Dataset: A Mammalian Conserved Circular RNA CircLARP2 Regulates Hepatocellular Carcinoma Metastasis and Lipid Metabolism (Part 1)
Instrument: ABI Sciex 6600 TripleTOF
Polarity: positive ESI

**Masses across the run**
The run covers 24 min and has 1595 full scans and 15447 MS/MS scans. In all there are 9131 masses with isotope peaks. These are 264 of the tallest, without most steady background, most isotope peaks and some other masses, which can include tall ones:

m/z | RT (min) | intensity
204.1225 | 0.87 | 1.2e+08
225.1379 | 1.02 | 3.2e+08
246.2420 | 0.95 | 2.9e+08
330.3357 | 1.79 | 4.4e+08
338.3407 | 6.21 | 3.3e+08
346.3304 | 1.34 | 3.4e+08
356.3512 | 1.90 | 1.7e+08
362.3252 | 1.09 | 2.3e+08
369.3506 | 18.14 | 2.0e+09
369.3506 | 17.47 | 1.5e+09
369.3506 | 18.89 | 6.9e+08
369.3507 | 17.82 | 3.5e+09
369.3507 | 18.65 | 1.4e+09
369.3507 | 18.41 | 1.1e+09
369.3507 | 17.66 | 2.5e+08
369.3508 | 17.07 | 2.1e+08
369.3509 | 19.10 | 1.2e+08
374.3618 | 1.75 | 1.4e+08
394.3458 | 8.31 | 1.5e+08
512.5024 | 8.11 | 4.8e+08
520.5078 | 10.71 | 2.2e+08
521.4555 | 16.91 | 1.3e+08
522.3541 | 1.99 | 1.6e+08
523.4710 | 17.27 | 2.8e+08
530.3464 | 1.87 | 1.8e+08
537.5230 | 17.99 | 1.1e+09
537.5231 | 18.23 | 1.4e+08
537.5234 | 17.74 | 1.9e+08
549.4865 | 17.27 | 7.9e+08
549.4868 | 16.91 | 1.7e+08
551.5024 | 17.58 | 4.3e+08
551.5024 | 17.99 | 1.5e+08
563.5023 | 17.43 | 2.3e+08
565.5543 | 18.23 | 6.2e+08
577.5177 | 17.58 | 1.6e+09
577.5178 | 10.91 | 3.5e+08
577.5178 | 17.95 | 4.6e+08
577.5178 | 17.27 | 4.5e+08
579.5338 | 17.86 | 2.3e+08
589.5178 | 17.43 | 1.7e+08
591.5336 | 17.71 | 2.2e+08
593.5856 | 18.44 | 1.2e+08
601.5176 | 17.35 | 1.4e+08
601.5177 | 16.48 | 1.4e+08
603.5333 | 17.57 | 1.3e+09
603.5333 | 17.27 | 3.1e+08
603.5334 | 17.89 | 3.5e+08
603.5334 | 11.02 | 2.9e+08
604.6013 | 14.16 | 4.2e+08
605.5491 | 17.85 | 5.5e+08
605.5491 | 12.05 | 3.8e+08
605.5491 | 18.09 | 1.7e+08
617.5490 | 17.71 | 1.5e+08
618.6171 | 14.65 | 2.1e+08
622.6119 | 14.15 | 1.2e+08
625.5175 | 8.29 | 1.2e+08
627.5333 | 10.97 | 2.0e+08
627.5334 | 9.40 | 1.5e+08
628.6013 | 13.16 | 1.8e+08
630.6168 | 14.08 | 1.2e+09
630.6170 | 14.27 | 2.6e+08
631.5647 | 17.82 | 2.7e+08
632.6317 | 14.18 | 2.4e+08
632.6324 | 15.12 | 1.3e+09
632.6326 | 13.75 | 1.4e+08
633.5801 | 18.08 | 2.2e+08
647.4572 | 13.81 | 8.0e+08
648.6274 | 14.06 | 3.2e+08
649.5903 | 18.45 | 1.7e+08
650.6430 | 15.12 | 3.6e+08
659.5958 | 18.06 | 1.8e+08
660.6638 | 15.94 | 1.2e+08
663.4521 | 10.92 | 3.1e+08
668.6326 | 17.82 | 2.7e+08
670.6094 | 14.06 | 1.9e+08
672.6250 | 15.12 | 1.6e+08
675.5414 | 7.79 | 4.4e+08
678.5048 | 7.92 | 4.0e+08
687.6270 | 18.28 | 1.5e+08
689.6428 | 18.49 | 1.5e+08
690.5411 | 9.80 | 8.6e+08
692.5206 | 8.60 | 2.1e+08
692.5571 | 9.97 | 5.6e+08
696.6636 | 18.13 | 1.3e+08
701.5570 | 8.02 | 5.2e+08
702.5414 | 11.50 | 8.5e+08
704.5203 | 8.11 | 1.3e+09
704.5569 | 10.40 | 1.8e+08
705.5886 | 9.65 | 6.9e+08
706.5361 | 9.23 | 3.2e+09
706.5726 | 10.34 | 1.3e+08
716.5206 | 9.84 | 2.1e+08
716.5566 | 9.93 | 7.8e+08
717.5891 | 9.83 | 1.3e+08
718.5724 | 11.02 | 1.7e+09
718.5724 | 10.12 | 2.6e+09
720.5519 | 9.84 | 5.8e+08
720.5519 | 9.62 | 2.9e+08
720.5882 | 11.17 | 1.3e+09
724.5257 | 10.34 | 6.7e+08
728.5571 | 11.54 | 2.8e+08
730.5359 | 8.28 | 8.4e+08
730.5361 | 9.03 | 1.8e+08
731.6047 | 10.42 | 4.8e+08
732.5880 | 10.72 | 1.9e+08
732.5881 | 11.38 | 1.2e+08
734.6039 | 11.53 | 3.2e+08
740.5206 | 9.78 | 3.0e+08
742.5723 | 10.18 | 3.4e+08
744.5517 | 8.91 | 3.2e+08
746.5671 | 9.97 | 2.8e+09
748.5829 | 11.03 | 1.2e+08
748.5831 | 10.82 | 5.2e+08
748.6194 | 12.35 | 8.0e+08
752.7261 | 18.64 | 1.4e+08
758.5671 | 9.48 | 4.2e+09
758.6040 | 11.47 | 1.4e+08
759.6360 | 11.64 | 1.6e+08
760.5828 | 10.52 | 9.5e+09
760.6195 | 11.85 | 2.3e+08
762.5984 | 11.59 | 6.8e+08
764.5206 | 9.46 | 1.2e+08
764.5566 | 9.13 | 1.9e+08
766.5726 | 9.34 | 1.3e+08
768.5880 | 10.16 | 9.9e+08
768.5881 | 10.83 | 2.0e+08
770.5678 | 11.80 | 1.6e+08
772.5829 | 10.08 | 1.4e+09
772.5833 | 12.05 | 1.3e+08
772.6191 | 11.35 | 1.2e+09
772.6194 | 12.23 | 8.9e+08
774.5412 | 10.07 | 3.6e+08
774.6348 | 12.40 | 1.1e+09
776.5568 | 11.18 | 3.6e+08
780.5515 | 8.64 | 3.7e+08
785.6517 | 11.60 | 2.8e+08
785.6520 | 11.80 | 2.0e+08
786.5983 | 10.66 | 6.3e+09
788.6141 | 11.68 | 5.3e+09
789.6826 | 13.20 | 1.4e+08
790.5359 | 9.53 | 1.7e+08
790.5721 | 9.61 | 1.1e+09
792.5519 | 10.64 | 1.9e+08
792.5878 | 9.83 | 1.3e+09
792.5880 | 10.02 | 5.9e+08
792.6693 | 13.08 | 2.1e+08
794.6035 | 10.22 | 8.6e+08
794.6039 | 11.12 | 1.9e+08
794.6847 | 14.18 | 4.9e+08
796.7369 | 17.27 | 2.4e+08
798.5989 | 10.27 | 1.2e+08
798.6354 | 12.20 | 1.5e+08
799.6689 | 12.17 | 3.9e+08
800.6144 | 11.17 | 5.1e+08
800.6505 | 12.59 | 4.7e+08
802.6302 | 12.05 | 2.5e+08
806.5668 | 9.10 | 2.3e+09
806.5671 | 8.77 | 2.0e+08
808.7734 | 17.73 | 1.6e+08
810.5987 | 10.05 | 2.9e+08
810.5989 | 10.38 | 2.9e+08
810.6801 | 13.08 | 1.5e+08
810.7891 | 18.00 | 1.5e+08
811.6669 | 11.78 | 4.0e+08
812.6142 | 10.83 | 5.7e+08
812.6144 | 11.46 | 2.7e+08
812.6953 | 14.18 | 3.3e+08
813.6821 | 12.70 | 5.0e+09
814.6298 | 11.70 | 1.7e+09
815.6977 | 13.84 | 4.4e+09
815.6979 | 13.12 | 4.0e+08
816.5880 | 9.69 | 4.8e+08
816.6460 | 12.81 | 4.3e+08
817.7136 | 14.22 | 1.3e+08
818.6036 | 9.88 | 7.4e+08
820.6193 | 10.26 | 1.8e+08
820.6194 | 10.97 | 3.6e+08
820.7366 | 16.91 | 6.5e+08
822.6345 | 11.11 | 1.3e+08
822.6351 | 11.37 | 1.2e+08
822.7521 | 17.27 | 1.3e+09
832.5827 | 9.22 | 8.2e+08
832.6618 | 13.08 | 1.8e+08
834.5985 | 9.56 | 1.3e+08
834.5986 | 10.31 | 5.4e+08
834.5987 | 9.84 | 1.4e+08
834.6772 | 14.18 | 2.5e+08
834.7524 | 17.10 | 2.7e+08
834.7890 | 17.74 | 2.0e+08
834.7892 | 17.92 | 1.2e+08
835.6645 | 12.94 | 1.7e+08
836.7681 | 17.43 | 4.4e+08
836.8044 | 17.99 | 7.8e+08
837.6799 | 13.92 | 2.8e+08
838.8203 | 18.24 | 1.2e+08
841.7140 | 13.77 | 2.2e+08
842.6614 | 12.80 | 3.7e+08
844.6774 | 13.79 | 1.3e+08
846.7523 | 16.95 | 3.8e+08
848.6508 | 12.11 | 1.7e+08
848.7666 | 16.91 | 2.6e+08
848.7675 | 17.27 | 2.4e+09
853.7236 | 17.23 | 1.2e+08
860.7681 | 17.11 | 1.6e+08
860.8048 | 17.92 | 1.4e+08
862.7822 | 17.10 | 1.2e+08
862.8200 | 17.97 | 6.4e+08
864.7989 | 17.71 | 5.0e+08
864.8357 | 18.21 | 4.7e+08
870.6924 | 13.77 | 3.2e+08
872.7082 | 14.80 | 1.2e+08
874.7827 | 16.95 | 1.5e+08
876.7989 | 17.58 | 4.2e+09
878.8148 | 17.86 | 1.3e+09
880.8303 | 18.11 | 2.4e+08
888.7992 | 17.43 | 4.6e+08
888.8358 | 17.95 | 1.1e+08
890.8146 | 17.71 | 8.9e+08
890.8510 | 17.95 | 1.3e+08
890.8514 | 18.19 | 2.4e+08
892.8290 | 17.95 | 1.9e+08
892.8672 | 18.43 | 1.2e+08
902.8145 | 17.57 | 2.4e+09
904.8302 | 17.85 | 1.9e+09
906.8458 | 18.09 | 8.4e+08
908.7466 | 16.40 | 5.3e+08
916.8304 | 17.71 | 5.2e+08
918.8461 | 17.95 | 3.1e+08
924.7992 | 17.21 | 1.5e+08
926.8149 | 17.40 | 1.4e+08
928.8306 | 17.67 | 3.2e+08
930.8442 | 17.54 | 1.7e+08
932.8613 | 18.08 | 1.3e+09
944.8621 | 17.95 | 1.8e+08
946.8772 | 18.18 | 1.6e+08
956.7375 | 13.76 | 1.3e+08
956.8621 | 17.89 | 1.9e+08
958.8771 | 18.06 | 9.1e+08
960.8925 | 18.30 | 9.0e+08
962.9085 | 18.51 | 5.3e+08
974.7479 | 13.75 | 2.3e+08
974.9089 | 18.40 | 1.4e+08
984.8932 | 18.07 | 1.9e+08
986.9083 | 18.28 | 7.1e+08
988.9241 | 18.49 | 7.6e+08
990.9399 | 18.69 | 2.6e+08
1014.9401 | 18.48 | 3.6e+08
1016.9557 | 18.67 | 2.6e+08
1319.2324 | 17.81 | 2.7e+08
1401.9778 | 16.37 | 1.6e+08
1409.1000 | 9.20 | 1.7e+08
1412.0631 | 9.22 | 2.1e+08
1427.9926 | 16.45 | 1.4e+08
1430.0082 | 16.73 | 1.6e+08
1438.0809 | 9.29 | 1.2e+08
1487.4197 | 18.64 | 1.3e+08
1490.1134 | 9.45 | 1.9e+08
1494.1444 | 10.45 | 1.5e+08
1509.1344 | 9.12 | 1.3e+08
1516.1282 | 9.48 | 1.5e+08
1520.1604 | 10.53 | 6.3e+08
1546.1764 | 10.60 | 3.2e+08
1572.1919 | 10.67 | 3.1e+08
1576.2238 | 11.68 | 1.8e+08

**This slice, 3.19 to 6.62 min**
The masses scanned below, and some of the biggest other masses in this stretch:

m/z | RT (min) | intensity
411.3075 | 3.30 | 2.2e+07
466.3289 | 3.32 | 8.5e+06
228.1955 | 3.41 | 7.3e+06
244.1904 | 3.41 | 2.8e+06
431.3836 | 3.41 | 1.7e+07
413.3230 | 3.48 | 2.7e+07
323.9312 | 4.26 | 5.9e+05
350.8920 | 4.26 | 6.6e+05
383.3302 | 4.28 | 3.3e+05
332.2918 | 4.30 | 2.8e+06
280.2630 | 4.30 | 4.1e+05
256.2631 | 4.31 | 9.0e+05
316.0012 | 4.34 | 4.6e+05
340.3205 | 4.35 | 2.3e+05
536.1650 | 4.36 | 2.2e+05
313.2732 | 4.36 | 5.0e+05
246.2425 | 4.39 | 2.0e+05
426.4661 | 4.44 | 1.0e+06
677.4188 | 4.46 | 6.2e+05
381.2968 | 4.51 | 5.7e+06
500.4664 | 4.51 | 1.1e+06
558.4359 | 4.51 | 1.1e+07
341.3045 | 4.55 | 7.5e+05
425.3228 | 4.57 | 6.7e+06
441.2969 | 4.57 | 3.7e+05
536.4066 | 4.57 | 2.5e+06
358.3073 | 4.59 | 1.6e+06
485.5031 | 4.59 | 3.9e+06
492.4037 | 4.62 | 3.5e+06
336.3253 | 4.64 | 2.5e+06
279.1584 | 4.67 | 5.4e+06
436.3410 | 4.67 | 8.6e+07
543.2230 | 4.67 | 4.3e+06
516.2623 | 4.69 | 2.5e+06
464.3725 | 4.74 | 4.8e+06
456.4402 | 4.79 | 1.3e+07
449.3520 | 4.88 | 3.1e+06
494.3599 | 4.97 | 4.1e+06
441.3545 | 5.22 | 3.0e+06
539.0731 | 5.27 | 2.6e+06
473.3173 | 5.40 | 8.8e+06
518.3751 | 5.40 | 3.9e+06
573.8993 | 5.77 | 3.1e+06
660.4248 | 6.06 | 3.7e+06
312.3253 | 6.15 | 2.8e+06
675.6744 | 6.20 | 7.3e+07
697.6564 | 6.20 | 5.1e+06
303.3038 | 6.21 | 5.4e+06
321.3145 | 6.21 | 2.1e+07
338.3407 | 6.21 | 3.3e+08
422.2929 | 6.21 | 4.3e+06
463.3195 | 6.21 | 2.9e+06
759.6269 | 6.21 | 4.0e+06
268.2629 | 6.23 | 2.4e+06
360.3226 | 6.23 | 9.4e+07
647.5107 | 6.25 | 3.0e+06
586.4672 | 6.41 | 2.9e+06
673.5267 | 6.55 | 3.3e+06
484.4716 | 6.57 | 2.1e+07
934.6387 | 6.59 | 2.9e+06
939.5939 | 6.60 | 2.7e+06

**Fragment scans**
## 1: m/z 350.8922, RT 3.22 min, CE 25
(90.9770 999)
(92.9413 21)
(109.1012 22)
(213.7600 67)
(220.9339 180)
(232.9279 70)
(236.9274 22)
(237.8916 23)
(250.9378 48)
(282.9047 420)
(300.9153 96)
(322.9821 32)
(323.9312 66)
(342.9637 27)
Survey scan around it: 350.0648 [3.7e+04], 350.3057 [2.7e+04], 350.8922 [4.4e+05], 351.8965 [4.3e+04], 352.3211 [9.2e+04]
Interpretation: Likely inorganic or metal-containing ion. (p = 0.80)

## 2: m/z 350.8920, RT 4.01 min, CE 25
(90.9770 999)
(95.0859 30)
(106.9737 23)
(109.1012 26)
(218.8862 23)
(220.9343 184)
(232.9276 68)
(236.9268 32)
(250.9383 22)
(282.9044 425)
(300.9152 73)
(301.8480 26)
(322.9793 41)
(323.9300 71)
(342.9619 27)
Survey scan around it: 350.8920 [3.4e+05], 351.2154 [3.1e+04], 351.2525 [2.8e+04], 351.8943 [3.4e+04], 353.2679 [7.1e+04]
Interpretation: Likely inorganic or metal-containing ion. (p = 0.80)

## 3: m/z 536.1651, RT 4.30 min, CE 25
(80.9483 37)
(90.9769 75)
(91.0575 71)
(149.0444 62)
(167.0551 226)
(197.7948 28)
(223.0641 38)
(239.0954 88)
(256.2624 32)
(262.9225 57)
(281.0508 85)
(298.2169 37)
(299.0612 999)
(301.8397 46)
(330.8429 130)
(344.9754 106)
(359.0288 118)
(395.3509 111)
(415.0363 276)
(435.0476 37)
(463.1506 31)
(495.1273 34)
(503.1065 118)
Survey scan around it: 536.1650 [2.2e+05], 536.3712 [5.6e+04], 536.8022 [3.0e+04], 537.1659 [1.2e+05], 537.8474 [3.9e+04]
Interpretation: Likely siloxane background ion. (p = 0.95)

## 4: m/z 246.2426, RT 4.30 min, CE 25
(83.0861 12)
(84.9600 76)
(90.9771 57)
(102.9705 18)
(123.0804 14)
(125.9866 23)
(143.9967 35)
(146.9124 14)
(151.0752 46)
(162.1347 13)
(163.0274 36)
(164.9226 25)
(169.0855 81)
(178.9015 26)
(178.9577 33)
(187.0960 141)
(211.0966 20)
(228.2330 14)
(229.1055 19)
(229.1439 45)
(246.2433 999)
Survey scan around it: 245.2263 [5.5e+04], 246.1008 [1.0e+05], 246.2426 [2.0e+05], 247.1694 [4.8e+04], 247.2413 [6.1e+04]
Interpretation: Not annotated.

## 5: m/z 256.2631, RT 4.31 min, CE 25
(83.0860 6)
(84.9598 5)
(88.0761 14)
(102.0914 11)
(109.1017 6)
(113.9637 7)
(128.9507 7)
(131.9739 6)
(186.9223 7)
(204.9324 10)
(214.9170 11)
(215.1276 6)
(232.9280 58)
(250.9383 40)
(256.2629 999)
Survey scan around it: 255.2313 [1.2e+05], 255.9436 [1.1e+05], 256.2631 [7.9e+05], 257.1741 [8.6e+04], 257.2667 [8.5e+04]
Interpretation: Tentative composition C16H34NO+. The call may need more than this one scan.

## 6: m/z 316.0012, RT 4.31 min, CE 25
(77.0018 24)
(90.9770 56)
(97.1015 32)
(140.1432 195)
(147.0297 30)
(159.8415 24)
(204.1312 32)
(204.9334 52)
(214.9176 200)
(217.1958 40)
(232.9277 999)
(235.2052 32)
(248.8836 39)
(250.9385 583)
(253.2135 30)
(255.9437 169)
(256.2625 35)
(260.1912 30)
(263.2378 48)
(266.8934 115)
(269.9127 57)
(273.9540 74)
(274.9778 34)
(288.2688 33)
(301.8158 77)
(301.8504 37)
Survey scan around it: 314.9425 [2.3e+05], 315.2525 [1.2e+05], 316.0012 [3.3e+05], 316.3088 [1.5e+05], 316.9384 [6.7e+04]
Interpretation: Likely inorganic or metal-containing ion. (p = 0.80)

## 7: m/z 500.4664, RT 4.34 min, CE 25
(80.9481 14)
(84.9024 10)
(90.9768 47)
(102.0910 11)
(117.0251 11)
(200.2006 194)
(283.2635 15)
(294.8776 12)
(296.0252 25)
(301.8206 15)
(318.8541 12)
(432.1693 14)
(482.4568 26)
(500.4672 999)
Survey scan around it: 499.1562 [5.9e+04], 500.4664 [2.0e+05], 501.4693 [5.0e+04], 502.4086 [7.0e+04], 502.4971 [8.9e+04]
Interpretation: Tentative composition C30H62NO4+. (p = 0.79).
Peak formulas, by exact mass: m/z 500.4672 C30H62NO4+ (precursor); m/z 482.4568 C30H60NO3+ (loss of H2O); m/z 283.2635 C18H35O2+; m/z 200.2006 C12H26NO+; m/z 102.0910 C5H12NO+

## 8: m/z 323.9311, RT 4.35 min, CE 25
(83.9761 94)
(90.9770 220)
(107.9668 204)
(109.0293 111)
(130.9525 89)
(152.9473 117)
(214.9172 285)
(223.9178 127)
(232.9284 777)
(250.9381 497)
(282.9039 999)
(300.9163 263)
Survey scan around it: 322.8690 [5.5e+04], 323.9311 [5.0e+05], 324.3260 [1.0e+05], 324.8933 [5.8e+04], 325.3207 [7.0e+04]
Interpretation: Likely inorganic or metal-containing ion. (p = 0.80)

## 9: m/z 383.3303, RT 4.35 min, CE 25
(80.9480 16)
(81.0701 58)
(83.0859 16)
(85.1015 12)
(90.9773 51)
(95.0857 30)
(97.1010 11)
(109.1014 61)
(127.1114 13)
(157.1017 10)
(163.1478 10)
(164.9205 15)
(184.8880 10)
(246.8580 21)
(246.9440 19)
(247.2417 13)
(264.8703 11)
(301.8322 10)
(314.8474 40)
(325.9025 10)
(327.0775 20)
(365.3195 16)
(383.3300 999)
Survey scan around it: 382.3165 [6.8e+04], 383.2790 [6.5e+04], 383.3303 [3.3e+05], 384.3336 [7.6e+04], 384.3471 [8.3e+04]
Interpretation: C27H43O+; most likely C27H42O as [M+H]+. No structure assigned. This scan alone may not settle the call. (p = 0.71).
Structure candidates for C27H42O [M+H]+, most likely first: 3,5-cholestadien-7-one, CC(C)CCCC(C)C1CCC2C3C(=O)C=C4C=CCCC4(C)C3CCC12C, p=0.24; CC(C)CCCC(C)C1CCC2C3C(C=O)=C4C=CCCC4(C)C3CCC12C, p=0.08; CC(C)CCCC(C)C1CCC2C3C=CC4=CC(O)C=CC4(C)C3CCC12C, p=0.06; CC(C)CCCC(C)C1CCC2C3CC(=O)C4=CC=CCC4(C)C3CCC12C, p=0.03; CC(C)CCCC(C)C1CCC2C3CC=C4C(=O)C=CCC4(C)C3CCC12C, p=0.03; not listed, p=0.56
Peak formulas, by exact mass: m/z 383.3300 C27H43O+ (precursor); m/z 365.3195 C27H41+ (loss of H2O); m/z 247.2417 C18H31+; m/z 163.1478 C12H19+; m/z 157.1017 C12H13+; m/z 127.1114 C8H15O+; m/z 109.1014 C8H13+; m/z 97.1010 C7H13+; m/z 95.0857 C7H11+; m/z 85.1015 C6H13+; m/z 83.0859 C6H11+; m/z 81.0701 C6H9+

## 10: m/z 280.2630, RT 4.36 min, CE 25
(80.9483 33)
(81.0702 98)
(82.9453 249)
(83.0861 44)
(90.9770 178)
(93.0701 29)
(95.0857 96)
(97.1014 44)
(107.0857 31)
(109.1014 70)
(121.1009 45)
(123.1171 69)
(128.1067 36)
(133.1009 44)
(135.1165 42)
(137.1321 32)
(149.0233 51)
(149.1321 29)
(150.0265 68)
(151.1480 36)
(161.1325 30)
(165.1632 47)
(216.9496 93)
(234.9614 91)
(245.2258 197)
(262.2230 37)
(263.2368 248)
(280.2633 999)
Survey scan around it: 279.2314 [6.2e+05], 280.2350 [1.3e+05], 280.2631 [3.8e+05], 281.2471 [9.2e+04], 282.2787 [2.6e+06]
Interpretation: The ion is C18H34NO+. This scan alone may not settle the call. (p = 0.95).
Peak formulas, by exact mass: m/z 280.2633 C18H34NO+ (precursor); m/z 263.2368 C18H31O+ (loss of NH3); m/z 245.2258 C18H29+ (loss of H2O + NH3); m/z 165.1632 C12H21+; m/z 151.1480 C11H19+; m/z 149.1321 C11H17+; m/z 137.1321 C10H17+; m/z 135.1165 C10H15+; m/z 133.1009 C10H13+; m/z 128.1067 C7H14NO+; m/z 123.1171 C9H15+; m/z 121.1009 C9H13+; m/z 109.1014 C8H13+; m/z 107.0857 C8H11+; m/z 97.1014 C7H13+; m/z 95.0857 C7H11+; m/z 93.0701 C7H9+; m/z 83.0861 C6H11+; m/z 81.0702 C6H9+

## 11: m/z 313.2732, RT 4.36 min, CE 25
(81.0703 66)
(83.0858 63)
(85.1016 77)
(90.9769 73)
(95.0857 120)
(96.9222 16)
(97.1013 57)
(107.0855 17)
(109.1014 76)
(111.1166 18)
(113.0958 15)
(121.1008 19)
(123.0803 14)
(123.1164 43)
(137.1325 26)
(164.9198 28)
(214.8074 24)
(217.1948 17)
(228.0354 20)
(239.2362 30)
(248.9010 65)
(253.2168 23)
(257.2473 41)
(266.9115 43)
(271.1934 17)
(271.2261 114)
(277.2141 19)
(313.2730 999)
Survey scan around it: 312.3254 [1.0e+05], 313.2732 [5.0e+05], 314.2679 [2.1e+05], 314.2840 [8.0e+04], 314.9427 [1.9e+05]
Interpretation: Probably MG 16:0, C19H38O4, as [M+H-H2O]+. (p = 0.71).
Peak formulas, by exact mass: m/z 313.2730 C19H37O3+ (precursor); m/z 271.2261 C16H31O3+ (loss of C3H6); m/z 257.2473 C16H33O2+ (loss of C3H4O); m/z 253.2168 C16H29O2+ (loss of C3H8O); m/z 239.2362 C16H31O+ (loss of C3H6O2); m/z 217.1948 C16H25+; m/z 137.1325 C10H17+; m/z 123.1164 C9H15+; m/z 123.0803 C8H11O+; m/z 121.1008 C9H13+; m/z 113.0958 C7H13O+; m/z 111.1166 C8H15+; m/z 109.1014 C8H13+; m/z 107.0855 C8H11+; m/z 97.1013 C7H13+; m/z 95.0857 C7H11+; m/z 85.1016 C6H13+; m/z 83.0858 C6H11+; m/z 81.0703 C6H9+

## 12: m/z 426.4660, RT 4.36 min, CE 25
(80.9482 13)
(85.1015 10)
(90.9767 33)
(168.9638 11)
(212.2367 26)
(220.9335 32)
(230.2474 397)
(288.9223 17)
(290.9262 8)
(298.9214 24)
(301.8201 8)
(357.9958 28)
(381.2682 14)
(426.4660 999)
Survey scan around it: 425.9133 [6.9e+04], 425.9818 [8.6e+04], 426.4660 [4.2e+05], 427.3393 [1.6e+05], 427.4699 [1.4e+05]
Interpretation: Tentative composition C28H60NO+. (p = 0.82).
Structure candidates for C28H59NO [M+H]+, most likely first: N-tetradecyltetradecan-1-amine oxide, CCCCCCCCCCCCCC[NH+]([O-])CCCCCCCCCCCCCC, p=0.44; not listed, p=0.56
Peak formulas, by exact mass: m/z 426.4660 C28H60NO+ (precursor); m/z 230.2474 C14H32NO+; m/z 212.2367 C14H30N+

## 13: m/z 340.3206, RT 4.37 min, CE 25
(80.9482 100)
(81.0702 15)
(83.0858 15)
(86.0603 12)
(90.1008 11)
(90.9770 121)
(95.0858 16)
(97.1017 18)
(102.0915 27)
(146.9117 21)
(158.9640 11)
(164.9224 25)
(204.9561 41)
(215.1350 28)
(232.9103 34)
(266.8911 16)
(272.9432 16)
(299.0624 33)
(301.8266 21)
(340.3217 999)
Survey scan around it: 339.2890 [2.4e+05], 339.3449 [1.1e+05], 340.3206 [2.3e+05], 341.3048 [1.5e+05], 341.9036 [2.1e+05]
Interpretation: By mass alone: 102.0915 C5H12NO+, 97.1017 C7H13+, 95.0858 C7H11+, 86.0603 C4H8NO+, 83.0858 C6H11+, 81.0702 C6H9+.

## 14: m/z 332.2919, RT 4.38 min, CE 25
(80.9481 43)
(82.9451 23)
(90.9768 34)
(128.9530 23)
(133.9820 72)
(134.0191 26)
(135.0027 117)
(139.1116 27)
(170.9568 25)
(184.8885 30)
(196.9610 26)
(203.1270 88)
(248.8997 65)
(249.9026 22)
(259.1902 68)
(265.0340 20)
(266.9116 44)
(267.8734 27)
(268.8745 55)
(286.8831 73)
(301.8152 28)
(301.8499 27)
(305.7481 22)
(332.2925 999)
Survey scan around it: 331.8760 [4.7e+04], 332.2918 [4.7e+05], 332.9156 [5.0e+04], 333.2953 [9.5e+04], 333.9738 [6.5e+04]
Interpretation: Tentative composition C20H39NNaO+. Another ion of the same compound would help confirm this.

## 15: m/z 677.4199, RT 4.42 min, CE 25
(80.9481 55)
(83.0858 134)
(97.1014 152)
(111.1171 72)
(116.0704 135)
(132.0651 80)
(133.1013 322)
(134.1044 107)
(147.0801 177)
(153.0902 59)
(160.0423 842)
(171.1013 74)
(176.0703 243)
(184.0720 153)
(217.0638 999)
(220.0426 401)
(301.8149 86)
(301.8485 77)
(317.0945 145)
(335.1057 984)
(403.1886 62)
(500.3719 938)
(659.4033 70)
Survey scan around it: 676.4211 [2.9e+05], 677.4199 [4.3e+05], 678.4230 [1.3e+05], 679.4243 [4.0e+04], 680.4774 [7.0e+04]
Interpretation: By mass alone: 171.1013 C9H15O3+, 147.0801 C10H11O+, 133.1013 C10H13+, 116.0704 C5H10NO2+, 111.1171 C8H15+, 97.1014 C7H13+, 83.0858 C6H11+.

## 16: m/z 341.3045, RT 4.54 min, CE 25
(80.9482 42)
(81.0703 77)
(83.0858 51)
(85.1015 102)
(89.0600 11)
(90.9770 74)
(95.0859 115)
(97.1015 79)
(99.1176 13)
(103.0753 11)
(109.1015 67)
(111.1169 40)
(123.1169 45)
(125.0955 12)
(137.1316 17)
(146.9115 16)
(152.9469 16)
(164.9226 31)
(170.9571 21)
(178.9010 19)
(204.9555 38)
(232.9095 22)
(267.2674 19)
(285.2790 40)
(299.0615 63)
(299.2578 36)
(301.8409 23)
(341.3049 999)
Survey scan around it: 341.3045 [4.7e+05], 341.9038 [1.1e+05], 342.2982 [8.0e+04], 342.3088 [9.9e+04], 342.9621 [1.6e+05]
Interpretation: Probably MG 18:0, C21H42O4, as [M+H-H2O]+. (p = 0.80).
Peak formulas, by exact mass: m/z 341.3049 C21H41O3+ (precursor); m/z 299.2578 C18H35O3+ (loss of C3H6); m/z 285.2790 C18H37O2+ (loss of C3H4O); m/z 267.2674 C18H35O+ (loss of C3H6O2); m/z 137.1316 C10H17+; m/z 125.0955 C8H13O+; m/z 123.1169 C9H15+; m/z 111.1169 C8H15+; m/z 109.1015 C8H13+; m/z 103.0753 C5H11O2+; m/z 99.1176 C7H15+; m/z 97.1015 C7H13+; m/z 95.0859 C7H11+; m/z 85.1015 C6H13+; m/z 83.0858 C6H11+; m/z 81.0703 C6H9+

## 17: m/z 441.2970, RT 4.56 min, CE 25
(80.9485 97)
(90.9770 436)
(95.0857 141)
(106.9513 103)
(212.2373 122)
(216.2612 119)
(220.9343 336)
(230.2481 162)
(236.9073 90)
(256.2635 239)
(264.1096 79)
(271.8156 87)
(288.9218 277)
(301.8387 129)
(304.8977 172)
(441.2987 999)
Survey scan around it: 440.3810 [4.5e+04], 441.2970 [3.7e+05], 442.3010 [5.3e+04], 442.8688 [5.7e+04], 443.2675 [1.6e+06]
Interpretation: The ion is C26H42NaO4+. Another ion of the same compound would help confirm this. Much of the strong signal is not assigned to this ion.

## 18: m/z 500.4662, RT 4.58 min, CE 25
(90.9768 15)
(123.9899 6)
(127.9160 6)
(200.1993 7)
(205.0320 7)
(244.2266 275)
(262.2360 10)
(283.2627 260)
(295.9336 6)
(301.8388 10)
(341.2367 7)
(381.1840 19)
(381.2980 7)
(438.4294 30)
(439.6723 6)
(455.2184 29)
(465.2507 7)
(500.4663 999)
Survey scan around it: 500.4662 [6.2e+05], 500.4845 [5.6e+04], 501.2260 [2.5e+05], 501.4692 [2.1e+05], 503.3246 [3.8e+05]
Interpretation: Tentative composition C30H62NO4+. This scan alone may not settle the call. (p = 0.75).
Peak formulas, by exact mass: m/z 500.4663 C30H62NO4+ (precursor); m/z 438.4294 C28H56NO2+ (loss of C2H6O2); m/z 283.2627 C18H35O2+; m/z 244.2266 C14H30NO2+

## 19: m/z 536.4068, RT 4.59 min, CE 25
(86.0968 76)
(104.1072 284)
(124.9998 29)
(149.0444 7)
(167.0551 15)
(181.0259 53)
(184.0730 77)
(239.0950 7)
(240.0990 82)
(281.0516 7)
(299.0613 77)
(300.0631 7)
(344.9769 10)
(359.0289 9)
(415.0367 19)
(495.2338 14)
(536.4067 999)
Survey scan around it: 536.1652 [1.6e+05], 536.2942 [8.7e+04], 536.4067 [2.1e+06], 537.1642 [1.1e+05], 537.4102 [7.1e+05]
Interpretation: A weak lead: LPC O-20:1, C28H58NO6P, [M+H]+. (p = 0.56).
Peak formulas, by exact mass: m/z 536.4067 C28H59NO6P+ (precursor); m/z 240.0990 C8H19NO5P+; m/z 184.0730 C5H15NO4P+; m/z 181.0259 C5H10O5P+; m/z 124.9998 C2H6O4P+; m/z 104.1072 C5H14NO+; m/z 86.0968 C5H12N+

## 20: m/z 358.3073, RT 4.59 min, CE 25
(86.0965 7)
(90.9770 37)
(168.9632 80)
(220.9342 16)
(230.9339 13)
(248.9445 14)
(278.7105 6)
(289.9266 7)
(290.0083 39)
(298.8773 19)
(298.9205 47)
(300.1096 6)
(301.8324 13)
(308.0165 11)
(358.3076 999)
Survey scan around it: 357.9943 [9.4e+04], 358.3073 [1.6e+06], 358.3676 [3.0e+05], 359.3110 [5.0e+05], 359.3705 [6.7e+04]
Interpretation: The ion is C22H41NNaO+. Another ion of the same compound would help confirm this.

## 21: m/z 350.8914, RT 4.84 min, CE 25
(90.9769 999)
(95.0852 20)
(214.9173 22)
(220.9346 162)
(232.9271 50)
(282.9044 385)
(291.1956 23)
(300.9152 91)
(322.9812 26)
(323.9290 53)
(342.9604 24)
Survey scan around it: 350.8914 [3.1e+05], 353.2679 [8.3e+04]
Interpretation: Likely inorganic or metal-containing ion. (p = 0.80)

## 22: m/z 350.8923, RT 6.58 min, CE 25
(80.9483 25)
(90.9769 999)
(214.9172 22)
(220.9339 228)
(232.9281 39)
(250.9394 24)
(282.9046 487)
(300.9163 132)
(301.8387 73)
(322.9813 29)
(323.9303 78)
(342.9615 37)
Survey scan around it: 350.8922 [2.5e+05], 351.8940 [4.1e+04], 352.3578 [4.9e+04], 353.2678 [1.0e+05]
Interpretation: Likely inorganic or metal-containing ion. (p = 0.80)

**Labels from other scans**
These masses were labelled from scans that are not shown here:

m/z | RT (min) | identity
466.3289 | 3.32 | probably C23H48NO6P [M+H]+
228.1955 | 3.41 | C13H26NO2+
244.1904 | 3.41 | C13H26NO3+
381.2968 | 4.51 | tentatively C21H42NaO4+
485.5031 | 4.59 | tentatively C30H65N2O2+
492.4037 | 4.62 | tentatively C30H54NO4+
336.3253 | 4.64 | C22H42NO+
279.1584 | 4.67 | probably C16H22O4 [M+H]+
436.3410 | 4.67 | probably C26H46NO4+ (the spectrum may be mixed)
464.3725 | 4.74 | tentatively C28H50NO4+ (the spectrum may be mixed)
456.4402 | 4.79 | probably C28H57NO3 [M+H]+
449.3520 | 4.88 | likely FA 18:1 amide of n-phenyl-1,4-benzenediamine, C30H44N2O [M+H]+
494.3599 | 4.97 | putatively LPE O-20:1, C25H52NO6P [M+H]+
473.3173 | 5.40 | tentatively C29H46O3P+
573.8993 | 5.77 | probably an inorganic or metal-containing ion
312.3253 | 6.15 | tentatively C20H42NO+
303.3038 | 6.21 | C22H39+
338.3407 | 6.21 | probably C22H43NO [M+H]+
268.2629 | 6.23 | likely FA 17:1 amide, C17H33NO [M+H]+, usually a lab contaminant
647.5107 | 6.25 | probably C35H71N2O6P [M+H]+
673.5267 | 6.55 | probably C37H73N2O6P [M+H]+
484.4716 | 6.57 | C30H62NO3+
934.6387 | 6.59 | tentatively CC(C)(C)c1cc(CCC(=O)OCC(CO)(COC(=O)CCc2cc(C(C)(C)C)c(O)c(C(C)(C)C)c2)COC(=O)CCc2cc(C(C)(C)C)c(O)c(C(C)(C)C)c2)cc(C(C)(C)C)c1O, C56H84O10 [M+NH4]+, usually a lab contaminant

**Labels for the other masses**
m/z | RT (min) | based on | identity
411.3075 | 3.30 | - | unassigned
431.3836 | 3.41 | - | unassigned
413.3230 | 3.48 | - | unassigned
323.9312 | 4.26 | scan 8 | probably an inorganic or metal-containing ion
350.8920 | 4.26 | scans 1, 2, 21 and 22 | probably an inorganic or metal-containing ion
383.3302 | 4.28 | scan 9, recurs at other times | probably C27H42O [M+H]+ (perhaps background, or a peak's tail)
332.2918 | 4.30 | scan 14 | tentatively C20H39NNaO+
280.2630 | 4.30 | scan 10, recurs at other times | probably C18H34NO+ (perhaps background, or a peak's tail)
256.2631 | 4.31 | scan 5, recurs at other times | tentatively C16H34NO+ (perhaps background, or a peak's tail)
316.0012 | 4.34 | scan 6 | probably an inorganic or metal-containing ion
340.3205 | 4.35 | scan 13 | unassigned
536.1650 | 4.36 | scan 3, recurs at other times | probably a siloxane background ion (perhaps background, or a peak's tail)
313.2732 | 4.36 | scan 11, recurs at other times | likely MG 16:0, C19H38O4 [M+H-H2O]+ (perhaps background, or a peak's tail)
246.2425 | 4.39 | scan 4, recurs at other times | unassigned (perhaps background, or a peak's tail)
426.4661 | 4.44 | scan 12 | tentatively C28H60NO+
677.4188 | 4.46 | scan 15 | unassigned
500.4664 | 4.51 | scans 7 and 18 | tentatively C30H62NO4+
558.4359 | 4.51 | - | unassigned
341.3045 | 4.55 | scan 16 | likely MG 18:0, C21H42O4 [M+H-H2O]+
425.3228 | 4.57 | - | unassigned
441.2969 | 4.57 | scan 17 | probably C26H42NaO4+ (the spectrum may be mixed)
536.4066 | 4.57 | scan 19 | tentatively LPC O-20:1, C28H58NO6P [M+H]+
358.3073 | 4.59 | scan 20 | probably C22H41NNaO+
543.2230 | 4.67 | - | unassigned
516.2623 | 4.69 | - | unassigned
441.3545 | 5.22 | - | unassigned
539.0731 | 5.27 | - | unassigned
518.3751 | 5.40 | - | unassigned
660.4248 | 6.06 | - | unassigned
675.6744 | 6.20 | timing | probably [2M+H]+ of the molecule that gives 338.3407 (C22H43NO)
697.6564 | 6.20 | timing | probably [2M+Na]+ of the molecule that gives 338.3407 (C22H43NO)
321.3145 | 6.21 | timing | probably [M+H-NH3]+ of the molecule that gives 338.3407 (C22H43NO)
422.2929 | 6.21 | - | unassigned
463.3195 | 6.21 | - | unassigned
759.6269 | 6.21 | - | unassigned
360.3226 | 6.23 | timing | probably [M+Na]+ of the molecule that gives 338.3407 (C22H43NO)
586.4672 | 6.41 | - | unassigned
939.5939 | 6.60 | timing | probably [M+Na]+ of the molecule that gives 934.6387 (C56H84O10), usually a lab contaminant

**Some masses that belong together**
- At 6.21 min, 5 masses probably come from one molecule, C22H43NO: 338.3407 [M+H]+, 360.3226 [M+Na]+, 675.6744 [2M+H]+, 697.6564 [2M+Na]+ and 321.3145 [M+H-NH3]+.
- At 6.59 min, 2 masses probably come from one molecule, tentatively CC(C)(C)c1cc(CCC(=O)OCC(CO)(COC(=O)CCc2cc(C(C)(C)C)c(O)c(C(C)(C)C)c2)COC(=O)CCc2cc(C(C)(C)C)c(O)c(C(C)(C)C)c2)cc(C(C)(C)C)c1O (C56H84O10), usually a lab contaminant: 934.6387 [M+NH4]+ and 939.5939 [M+Na]+.